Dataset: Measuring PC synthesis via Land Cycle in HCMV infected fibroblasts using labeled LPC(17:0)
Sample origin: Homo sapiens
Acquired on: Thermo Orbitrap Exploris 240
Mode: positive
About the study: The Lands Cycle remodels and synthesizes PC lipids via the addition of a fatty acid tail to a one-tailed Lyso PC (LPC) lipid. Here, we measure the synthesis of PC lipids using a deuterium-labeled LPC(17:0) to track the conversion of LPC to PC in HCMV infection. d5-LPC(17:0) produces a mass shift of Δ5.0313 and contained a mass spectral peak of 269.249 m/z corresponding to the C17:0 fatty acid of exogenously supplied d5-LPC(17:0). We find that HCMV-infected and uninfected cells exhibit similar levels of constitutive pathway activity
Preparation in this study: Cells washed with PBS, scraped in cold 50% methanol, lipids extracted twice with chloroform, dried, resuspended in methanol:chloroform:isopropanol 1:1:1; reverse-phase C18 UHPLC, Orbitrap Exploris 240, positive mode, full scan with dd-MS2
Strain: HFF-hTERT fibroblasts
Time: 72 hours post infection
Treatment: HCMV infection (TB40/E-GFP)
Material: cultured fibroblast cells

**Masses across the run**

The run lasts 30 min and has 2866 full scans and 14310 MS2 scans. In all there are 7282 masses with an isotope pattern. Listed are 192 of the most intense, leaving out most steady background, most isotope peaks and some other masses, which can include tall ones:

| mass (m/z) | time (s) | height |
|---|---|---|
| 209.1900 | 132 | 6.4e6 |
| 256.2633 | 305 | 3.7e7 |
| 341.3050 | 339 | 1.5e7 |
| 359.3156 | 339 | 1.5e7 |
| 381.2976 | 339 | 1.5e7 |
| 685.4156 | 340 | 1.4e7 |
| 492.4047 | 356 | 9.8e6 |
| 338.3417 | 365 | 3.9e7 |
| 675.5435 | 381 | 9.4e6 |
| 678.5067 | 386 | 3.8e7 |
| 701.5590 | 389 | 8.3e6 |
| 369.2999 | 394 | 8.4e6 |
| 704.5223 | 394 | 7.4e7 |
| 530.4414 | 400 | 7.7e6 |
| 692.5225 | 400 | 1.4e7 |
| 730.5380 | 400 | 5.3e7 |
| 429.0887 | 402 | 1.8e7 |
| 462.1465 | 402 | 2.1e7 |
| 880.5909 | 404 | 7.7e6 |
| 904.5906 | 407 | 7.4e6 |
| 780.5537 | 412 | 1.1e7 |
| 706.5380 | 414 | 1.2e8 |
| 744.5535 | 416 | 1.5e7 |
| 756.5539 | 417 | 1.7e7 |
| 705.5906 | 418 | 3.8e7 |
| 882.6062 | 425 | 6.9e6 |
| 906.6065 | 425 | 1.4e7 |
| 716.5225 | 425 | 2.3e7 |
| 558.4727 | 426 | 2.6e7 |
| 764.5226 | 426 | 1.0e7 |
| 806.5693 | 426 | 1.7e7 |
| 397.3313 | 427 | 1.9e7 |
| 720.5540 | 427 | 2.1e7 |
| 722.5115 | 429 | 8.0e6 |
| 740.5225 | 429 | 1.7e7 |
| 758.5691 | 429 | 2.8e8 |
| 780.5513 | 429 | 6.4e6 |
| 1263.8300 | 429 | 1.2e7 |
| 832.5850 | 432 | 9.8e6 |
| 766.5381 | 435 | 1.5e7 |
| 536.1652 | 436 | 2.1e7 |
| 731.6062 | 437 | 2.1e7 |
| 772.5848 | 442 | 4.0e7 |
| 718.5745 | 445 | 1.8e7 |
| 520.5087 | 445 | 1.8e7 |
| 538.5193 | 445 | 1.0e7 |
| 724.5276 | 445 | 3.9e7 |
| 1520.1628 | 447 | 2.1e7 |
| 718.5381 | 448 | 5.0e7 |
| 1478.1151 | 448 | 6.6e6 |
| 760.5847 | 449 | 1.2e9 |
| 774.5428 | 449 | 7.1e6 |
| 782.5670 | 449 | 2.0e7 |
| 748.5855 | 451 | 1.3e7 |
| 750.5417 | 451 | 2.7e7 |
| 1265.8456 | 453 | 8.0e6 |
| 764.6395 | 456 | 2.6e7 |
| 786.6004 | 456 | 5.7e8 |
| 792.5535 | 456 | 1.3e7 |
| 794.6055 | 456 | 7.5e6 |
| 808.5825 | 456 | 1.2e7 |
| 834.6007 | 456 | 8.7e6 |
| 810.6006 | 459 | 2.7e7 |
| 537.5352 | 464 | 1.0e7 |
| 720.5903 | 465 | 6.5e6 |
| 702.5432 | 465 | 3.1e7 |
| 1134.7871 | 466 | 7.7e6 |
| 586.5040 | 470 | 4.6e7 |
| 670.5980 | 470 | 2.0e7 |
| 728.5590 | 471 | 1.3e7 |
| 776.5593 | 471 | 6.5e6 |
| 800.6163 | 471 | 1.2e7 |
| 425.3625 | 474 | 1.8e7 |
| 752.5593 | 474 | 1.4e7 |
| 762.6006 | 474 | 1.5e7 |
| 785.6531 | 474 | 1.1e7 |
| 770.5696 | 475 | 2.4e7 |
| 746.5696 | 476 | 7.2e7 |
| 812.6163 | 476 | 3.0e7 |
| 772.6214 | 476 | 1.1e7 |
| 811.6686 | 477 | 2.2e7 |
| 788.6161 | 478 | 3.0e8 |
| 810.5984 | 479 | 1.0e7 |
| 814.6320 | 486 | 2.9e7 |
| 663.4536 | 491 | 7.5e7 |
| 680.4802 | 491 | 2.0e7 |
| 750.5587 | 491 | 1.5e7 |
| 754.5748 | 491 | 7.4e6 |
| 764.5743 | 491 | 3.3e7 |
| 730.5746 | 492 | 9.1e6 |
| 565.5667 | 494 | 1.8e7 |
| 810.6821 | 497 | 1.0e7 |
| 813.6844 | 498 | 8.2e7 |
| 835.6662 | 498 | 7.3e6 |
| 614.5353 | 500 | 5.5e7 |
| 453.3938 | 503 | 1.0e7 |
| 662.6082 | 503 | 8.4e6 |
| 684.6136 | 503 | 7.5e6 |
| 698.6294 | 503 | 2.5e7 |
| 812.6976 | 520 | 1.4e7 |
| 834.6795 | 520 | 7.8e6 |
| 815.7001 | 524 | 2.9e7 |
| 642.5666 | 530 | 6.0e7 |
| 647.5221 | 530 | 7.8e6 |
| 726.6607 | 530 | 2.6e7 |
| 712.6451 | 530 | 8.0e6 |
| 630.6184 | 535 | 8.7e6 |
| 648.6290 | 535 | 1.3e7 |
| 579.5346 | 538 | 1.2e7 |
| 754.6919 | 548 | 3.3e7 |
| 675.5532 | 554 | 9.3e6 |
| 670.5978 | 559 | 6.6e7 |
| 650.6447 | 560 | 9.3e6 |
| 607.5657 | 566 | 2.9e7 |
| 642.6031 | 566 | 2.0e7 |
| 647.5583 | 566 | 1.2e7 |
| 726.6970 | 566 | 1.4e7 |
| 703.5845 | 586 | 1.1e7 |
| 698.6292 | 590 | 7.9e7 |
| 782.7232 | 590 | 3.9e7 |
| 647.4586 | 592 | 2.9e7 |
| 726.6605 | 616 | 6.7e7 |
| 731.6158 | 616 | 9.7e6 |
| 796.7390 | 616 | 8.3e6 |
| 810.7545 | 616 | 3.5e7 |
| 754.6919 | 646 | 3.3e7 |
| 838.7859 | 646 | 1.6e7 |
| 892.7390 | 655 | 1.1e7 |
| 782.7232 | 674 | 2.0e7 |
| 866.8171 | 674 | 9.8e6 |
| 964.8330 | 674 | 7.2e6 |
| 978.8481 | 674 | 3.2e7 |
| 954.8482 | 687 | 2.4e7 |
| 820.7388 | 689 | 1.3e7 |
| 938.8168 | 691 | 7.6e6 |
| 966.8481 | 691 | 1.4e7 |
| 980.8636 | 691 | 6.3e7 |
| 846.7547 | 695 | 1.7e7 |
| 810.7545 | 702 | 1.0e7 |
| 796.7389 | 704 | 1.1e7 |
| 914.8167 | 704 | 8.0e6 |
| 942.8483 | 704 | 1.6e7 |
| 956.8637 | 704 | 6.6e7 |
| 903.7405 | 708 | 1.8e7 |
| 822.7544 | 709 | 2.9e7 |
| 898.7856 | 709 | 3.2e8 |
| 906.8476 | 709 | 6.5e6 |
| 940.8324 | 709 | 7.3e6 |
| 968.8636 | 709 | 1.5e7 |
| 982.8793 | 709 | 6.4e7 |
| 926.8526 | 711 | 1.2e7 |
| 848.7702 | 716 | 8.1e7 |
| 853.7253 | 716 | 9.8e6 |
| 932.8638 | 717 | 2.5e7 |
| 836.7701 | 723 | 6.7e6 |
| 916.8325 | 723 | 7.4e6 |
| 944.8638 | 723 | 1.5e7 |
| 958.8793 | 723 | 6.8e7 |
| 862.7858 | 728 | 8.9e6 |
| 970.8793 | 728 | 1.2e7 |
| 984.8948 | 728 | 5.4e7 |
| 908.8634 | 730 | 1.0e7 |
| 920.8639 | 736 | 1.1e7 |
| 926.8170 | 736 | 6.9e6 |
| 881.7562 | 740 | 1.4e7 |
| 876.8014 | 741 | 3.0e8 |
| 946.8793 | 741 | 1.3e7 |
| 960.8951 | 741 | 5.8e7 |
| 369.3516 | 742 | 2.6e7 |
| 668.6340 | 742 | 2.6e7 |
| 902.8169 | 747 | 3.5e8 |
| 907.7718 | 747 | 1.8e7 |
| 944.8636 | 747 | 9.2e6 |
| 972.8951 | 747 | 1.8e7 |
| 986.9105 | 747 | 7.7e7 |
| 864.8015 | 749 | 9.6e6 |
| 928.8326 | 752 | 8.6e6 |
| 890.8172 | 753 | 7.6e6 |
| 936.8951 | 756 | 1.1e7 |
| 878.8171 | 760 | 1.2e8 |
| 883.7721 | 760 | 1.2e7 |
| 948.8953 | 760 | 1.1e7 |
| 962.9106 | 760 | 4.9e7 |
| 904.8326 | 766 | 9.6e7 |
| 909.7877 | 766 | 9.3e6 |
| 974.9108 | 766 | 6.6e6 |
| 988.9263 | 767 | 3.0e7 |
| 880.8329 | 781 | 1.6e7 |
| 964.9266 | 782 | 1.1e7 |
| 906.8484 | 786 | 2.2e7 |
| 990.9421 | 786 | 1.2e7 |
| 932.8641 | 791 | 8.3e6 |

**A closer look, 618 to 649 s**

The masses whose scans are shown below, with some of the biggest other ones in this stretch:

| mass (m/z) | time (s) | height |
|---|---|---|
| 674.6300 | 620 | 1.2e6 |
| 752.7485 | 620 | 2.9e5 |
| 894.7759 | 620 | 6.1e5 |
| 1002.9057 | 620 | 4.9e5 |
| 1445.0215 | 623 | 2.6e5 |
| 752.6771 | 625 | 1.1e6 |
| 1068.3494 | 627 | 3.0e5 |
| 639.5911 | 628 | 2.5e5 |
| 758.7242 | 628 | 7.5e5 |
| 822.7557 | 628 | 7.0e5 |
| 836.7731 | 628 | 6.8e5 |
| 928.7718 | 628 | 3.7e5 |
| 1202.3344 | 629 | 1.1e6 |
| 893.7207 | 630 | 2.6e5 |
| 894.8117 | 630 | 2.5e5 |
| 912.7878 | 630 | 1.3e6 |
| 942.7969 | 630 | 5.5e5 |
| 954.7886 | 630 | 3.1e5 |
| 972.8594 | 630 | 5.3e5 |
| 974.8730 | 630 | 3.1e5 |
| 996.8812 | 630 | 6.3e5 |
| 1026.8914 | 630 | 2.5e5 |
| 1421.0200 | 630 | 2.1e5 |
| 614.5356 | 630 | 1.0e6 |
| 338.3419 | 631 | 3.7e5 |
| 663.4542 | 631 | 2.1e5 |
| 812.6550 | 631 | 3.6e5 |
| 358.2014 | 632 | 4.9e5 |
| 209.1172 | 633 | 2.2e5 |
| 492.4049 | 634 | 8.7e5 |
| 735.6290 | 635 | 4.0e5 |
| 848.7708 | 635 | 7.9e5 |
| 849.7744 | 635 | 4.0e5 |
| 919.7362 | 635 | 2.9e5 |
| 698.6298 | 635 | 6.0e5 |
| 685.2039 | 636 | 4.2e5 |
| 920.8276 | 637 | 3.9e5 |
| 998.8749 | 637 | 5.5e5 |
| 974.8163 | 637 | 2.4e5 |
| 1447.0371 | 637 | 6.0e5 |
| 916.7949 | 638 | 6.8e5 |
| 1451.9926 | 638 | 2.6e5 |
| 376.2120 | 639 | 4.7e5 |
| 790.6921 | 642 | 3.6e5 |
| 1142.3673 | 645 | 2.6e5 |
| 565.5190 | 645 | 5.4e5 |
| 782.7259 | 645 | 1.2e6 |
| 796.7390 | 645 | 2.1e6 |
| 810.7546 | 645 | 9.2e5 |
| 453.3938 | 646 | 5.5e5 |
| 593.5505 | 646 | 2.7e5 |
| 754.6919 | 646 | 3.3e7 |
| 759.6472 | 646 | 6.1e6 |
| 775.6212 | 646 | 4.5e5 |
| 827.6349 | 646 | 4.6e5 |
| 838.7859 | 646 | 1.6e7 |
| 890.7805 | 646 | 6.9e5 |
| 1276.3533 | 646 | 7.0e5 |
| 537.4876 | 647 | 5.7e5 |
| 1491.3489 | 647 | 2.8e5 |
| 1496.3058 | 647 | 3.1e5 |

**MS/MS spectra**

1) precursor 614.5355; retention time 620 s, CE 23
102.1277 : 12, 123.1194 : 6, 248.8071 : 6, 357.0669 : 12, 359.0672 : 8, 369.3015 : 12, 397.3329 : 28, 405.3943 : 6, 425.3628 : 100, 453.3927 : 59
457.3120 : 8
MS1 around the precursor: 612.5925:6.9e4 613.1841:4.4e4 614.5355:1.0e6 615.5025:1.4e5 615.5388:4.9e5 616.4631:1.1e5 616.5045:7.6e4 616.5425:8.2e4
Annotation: Likely formula C36H68O6 ([M+NH4]+, ion C36H72NO6+).
Annotated peaks: 453.3927 C28H53O4+; 425.3628 C26H49O4+

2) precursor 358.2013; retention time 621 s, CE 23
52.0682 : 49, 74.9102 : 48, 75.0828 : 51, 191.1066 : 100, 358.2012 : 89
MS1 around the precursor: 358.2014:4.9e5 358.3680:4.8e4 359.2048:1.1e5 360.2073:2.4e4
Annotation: Composition C21H28NO4+; not identified further.

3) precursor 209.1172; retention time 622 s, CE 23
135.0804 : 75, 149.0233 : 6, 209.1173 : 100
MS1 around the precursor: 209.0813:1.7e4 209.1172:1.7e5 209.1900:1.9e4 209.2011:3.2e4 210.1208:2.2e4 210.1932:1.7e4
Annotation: Composition C12H17O3+; not identified further.
Annotated peaks: 209.1173 C12H17O3+ precursor; 135.0804 C9H11O+ (loss of C3H6O2)

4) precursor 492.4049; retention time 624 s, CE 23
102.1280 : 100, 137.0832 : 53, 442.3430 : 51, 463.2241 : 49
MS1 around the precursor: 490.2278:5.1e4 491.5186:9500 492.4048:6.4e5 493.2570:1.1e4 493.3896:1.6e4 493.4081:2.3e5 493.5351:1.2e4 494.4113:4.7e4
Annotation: Ion formula probably C30H54NO4+. A better scan would help confirm this.
Annotated peaks: 442.3430 C29H46O3+•; 137.0832 C8H11NO+•; 102.1280 C6H16N+

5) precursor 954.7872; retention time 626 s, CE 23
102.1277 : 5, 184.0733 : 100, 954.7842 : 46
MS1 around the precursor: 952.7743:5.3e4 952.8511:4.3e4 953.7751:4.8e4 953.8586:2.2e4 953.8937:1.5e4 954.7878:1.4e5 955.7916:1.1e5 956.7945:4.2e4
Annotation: Ion formula probably C56H109NO8P+.
Annotated peaks: 954.7842 C56H109NO8P+ precursor; 184.0733 C5H15NO4P+; 102.1277 C6H16N+

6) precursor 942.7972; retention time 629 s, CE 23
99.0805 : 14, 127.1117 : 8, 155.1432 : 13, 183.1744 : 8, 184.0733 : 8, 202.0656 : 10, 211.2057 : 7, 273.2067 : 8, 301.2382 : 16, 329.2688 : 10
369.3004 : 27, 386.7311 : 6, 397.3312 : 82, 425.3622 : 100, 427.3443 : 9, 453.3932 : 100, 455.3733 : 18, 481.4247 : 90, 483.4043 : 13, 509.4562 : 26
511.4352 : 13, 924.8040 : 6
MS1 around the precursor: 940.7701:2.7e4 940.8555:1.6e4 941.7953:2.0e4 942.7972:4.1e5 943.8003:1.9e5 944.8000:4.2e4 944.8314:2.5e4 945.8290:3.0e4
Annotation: Unassigned.

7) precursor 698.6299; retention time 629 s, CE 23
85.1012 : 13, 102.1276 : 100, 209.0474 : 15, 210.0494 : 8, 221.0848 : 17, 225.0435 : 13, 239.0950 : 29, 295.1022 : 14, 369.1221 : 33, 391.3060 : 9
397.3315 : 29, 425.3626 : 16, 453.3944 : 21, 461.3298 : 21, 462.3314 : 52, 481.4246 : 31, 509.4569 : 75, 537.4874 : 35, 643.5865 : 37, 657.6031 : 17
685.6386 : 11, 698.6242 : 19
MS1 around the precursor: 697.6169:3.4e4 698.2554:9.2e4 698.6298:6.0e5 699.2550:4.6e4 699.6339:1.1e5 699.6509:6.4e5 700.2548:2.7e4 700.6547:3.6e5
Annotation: Composition C42H84NO6+; not identified further.
Annotated peaks: 698.6242 C42H84NO6+ precursor; 657.6031 C40H81O6+ (loss of C2H3N); 643.5865 C39H79O6+ (loss of C3H5N); 537.4874 C34H65O4+; 509.4569 C32H61O4+; 481.4246 C30H57O4+; 453.3944 C28H53O4+; 425.3626 C26H49O4+; 397.3315 C24H45O4+; 391.3060 C21H43O6+; 85.1012 C6H13+

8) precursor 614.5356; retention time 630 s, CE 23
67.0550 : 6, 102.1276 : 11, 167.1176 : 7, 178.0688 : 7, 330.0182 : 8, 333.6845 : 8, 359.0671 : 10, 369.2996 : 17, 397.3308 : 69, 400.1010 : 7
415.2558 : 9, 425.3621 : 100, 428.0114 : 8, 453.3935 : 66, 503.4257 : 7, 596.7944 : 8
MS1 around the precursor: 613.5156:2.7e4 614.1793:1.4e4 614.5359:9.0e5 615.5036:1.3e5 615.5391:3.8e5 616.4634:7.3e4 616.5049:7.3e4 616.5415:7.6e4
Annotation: Likely formula C36H68O6 ([M+NH4]+, ion C36H72NO6+).
Annotated peaks: 453.3935 C28H53O4+; 425.3621 C26H49O4+; 397.3308 C24H45O4+; 369.2996 C22H41O4+; 67.0550 C5H7+

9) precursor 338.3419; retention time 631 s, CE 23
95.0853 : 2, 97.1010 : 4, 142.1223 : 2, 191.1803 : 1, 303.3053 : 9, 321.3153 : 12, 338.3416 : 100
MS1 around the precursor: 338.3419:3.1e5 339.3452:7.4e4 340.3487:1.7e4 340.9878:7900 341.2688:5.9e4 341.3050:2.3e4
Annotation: A weak lead: FA 22:1 amide, C22H43NO, [M+H]+.
Annotated peaks: 338.3416 C22H44NO+ precursor; 321.3153 C22H41O+ (loss of NH3); 303.3053 C22H39+ (loss of H2O + NH3); 142.1223 C8H16NO+; 97.1010 C7H13+; 95.0853 C7H11+

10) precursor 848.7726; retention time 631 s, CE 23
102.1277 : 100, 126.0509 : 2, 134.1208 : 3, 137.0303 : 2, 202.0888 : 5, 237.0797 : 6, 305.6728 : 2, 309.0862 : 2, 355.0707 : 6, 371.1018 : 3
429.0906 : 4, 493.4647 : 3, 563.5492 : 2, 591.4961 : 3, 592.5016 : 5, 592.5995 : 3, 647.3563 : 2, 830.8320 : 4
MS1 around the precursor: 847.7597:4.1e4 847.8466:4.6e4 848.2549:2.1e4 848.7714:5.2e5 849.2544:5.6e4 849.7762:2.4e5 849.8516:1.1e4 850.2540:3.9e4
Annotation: Ion formula probably C53H102NO6+. A better scan would help confirm this.

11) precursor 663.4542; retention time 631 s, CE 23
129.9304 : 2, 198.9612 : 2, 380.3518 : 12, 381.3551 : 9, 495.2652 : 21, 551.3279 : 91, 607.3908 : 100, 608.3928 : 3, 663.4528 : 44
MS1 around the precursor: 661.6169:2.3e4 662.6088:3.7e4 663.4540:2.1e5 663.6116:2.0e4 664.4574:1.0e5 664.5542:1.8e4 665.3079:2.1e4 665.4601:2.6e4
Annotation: Likely Tris(2,4-di-tert-butylphenyl)phosphate, CC(C)(C)c1ccc(OP(=O)(Oc2ccc(C(C)(C)C)cc2C(C)(C)C)Oc2ccc(C(C)(C)C)cc2C(C)(C)C)c(C(C)(C)C)c1 (C42H63O4P, [M+H]+). Likely class: Organic phosphoric acids and derivatives.
Annotated peaks: 663.4528 C42H64O4P+ precursor; 607.3908 C38H56O4P+ (loss of C4H8); 551.3279 C34H48O4P+; 495.2652 C30H40O4P+
Chance of each structure for C42H63O4P [M+H]+: Tris(2,4-di-tert-butylphenyl)phosphate, CC(C)(C)c1ccc(OP(=O)(Oc2ccc(C(C)(C)C)cc2C(C)(C)C)Oc2ccc(C(C)(C)C)cc2C(C)(C)C)c(C(C)(C)C)c1 0.78; something else 0.22

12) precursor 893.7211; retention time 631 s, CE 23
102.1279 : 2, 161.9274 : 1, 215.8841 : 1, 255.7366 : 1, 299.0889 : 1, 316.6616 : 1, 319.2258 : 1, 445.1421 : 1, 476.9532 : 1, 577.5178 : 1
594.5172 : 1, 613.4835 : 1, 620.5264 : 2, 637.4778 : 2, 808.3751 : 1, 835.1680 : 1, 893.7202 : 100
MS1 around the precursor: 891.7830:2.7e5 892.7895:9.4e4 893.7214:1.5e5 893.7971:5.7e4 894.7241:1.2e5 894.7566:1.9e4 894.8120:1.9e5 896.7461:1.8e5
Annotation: Ion formula probably C55H98NaO7+. Another ion of the same compound would help confirm this.

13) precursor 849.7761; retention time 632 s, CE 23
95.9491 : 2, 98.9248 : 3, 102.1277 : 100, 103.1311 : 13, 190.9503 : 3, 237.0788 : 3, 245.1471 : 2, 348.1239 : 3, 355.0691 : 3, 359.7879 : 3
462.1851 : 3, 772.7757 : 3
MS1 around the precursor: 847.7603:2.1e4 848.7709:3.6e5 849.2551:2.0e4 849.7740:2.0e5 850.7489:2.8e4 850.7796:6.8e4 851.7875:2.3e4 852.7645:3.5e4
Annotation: Ion formula probably C53H102NO6+. The selected precursor is its M+1 isotope peak.

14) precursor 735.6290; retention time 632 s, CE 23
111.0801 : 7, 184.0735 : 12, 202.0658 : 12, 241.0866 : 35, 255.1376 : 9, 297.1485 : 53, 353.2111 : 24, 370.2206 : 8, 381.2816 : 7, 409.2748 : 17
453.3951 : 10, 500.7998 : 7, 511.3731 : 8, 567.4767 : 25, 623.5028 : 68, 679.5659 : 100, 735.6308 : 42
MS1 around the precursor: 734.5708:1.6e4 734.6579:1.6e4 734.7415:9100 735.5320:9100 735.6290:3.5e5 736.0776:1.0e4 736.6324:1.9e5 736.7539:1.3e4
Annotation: Losses from the precursor: C4H8 to 679.5659.

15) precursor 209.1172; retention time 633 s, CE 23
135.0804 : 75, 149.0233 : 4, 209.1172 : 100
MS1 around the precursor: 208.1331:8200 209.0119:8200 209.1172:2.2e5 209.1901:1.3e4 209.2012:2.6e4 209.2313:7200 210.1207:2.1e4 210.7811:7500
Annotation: Composition C12H17O3+; not identified further.
Annotated peaks: 209.1172 C12H17O3+ precursor; 135.0804 C9H11O+ (loss of C3H6O2)

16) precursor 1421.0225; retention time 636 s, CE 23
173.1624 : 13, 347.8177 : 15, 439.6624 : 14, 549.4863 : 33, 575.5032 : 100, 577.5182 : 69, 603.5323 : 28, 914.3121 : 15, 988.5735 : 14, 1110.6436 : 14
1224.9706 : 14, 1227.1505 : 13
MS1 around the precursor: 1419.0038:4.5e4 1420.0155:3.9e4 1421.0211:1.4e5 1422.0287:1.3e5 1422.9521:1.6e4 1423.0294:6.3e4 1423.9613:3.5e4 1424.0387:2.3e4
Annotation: Ion formula probably C77H148NO17P2+. Much of the strong signal is not assigned to this ion.

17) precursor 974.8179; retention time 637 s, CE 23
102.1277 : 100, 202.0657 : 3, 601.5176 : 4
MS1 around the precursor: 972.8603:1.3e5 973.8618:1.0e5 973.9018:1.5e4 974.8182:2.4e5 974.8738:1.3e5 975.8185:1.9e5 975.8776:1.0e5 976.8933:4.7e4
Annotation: Ion formula probably C63H108NO6+.
Annotated peaks: 601.5176 C39H69O4+

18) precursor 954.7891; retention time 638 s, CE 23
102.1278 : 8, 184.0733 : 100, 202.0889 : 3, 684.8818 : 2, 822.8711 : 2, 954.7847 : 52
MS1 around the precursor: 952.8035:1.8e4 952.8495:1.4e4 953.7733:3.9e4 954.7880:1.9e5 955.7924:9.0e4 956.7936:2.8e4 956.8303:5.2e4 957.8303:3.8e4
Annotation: Ion formula probably C56H109NO8P+.
Annotated peaks: 954.7847 C56H109NO8P+ precursor; 184.0733 C5H15NO4P+; 102.1278 C6H16N+

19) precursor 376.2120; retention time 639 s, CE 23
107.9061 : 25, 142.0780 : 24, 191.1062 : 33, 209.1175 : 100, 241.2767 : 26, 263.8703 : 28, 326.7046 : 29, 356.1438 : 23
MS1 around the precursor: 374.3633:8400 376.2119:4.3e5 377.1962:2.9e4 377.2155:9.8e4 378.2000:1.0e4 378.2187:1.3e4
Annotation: [M+NH4]+ of C21H26O5; best candidate, uncertain: Bisphenol A (2,3-dihydroxypropyl) glycidyl ether, CC(C)(c1ccc(OCC(O)CO)cc1)c1ccc(OCC2CO2)cc1.
Annotated peaks: 209.1175 C12H17O3+; 191.1062 C12H15O2+; 142.0780 C11H10+•
Chance of each structure for C21H26O5 [M+NH4]+: Bisphenol A (2,3-dihydroxypropyl) glycidyl ether, CC(C)(c1ccc(OCC(O)CO)cc1)c1ccc(OCC2CO2)cc1 0.57; something else 0.43

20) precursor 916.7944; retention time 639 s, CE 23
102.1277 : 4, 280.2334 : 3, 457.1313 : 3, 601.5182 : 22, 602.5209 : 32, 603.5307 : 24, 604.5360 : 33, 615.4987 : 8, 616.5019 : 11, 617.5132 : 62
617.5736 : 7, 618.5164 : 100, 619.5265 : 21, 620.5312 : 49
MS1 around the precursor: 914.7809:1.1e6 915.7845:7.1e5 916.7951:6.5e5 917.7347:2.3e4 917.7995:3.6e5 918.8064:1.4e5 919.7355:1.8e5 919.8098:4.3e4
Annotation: Composition C57H106NO7+; not identified further. A better scan would help confirm this.

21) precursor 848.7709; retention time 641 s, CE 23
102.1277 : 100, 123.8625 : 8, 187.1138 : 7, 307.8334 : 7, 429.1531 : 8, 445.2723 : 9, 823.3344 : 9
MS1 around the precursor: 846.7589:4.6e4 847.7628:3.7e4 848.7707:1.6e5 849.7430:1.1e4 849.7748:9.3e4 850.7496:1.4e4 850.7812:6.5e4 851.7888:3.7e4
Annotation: Ion formula probably C53H102NO6+.

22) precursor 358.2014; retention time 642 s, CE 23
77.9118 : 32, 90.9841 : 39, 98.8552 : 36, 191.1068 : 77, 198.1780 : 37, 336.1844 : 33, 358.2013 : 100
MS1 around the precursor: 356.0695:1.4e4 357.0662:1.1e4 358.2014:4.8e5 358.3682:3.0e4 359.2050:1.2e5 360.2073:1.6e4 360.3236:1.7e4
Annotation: Ion formula probably C21H28NO4+.

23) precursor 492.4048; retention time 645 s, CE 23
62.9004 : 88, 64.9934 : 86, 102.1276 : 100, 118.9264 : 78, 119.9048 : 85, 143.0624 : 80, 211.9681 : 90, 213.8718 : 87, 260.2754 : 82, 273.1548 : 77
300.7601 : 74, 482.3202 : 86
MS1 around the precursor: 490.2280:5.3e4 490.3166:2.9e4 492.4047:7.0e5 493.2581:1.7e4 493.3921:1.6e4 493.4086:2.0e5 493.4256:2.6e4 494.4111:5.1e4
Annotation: Ion formula probably C30H54NO4+. A better scan would help confirm this. Much of the strong signal is not assigned to this ion.

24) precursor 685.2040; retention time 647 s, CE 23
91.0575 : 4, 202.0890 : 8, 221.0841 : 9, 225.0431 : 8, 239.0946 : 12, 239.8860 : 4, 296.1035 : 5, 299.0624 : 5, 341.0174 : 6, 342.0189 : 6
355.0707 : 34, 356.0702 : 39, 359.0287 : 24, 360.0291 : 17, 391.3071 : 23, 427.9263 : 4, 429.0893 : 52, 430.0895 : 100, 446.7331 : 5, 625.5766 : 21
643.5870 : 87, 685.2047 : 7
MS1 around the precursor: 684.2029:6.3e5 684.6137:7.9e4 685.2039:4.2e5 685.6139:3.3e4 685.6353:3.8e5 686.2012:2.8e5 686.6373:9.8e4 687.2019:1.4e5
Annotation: Reads as siloxane background ion. The spectrum may be mixed.

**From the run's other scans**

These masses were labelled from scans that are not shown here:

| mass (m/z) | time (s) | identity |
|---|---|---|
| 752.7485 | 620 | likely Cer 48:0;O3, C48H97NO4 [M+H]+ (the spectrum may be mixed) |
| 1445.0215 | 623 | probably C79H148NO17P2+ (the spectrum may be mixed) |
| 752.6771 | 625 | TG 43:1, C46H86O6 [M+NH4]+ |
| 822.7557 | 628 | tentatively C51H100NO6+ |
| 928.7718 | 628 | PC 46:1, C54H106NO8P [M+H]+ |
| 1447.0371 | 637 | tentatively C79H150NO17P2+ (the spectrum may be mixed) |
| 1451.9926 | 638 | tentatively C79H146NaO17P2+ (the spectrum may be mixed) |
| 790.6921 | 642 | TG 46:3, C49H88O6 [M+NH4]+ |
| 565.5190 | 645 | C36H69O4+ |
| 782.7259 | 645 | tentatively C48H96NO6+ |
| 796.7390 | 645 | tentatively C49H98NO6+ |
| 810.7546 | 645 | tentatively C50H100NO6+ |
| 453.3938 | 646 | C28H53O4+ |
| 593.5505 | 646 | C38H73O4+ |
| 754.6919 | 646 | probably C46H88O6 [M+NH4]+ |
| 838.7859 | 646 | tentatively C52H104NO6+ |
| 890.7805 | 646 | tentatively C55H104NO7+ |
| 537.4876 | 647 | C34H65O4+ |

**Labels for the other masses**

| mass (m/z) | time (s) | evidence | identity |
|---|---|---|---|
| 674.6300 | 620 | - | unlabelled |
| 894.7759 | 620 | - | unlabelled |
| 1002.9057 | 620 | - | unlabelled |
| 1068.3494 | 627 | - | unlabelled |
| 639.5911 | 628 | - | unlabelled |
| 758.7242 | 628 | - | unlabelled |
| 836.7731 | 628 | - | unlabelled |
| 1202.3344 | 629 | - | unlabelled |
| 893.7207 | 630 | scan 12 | tentatively C55H98NaO7+ |
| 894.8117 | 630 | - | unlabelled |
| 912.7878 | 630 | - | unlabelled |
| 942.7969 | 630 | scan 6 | unlabelled |
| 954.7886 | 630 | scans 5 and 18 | tentatively C56H109NO8P+ |
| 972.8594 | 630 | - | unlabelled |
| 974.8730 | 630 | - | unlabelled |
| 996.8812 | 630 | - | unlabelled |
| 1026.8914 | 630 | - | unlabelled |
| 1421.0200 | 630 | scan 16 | tentatively C77H148NO17P2+ (the spectrum may be mixed) |
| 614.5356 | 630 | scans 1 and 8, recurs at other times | probably C36H68O6 [M+NH4]+ (perhaps background, or a peak's tail) |
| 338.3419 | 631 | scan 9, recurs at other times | tentatively FA 22:1 amide, C22H43NO [M+H]+, usually a lab contaminant (perhaps background, or a peak's tail) |
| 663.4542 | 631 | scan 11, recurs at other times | likely Tris(2,4-di-tert-butylphenyl)phosphate, C42H63O4P [M+H]+, usually a lab contaminant (perhaps background, or a peak's tail) |
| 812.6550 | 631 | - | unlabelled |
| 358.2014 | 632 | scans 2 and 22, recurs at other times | probably C21H28NO4+ (perhaps background, or a peak's tail) |
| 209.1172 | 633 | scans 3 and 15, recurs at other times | C12H17O3+ (perhaps background, or a peak's tail) |
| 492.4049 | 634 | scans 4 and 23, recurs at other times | tentatively C30H54NO4+ (perhaps background, or a peak's tail) |
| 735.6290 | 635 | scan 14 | unlabelled |
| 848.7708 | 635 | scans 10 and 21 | tentatively C53H102NO6+ |
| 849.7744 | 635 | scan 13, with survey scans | probably an isotope peak of 848.7708 |
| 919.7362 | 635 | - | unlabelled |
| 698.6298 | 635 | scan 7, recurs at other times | C42H84NO6+ (perhaps background, or a peak's tail) |
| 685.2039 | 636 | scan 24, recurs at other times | probably a siloxane background ion (perhaps background, or a peak's tail) |
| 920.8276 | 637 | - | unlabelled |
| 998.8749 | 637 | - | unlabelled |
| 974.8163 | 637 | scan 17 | tentatively C63H108NO6+ |
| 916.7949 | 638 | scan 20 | probably C57H106NO7+ |
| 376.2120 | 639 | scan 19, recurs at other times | tentatively Bisphenol A (2,3-dihydroxypropyl) glycidyl ether, C21H26O5 [M+NH4]+, usually a lab contaminant (perhaps background, or a peak's tail) |
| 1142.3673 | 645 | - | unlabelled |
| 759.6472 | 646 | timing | probably [M+Na]+ of the molecule that gives 754.6919 (C46H88O6) |
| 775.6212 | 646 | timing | probably [M+K]+ of the molecule that gives 754.6919 (C46H88O6) |
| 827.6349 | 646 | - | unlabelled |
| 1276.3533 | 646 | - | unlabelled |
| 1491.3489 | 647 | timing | probably [2M+NH4]+ of the molecule that gives 754.6919 (C46H88O6) |
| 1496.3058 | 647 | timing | probably [2M+Na]+ of the molecule that gives 754.6919 (C46H88O6) |

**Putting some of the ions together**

- At 646 s, 5 masses probably come from one molecule, C46H88O6: 754.6919 [M+NH4]+, 759.6472 [M+Na]+, 775.6212 [M+K]+, 1496.3058 [2M+Na]+ and 1491.3489 [2M+NH4]+.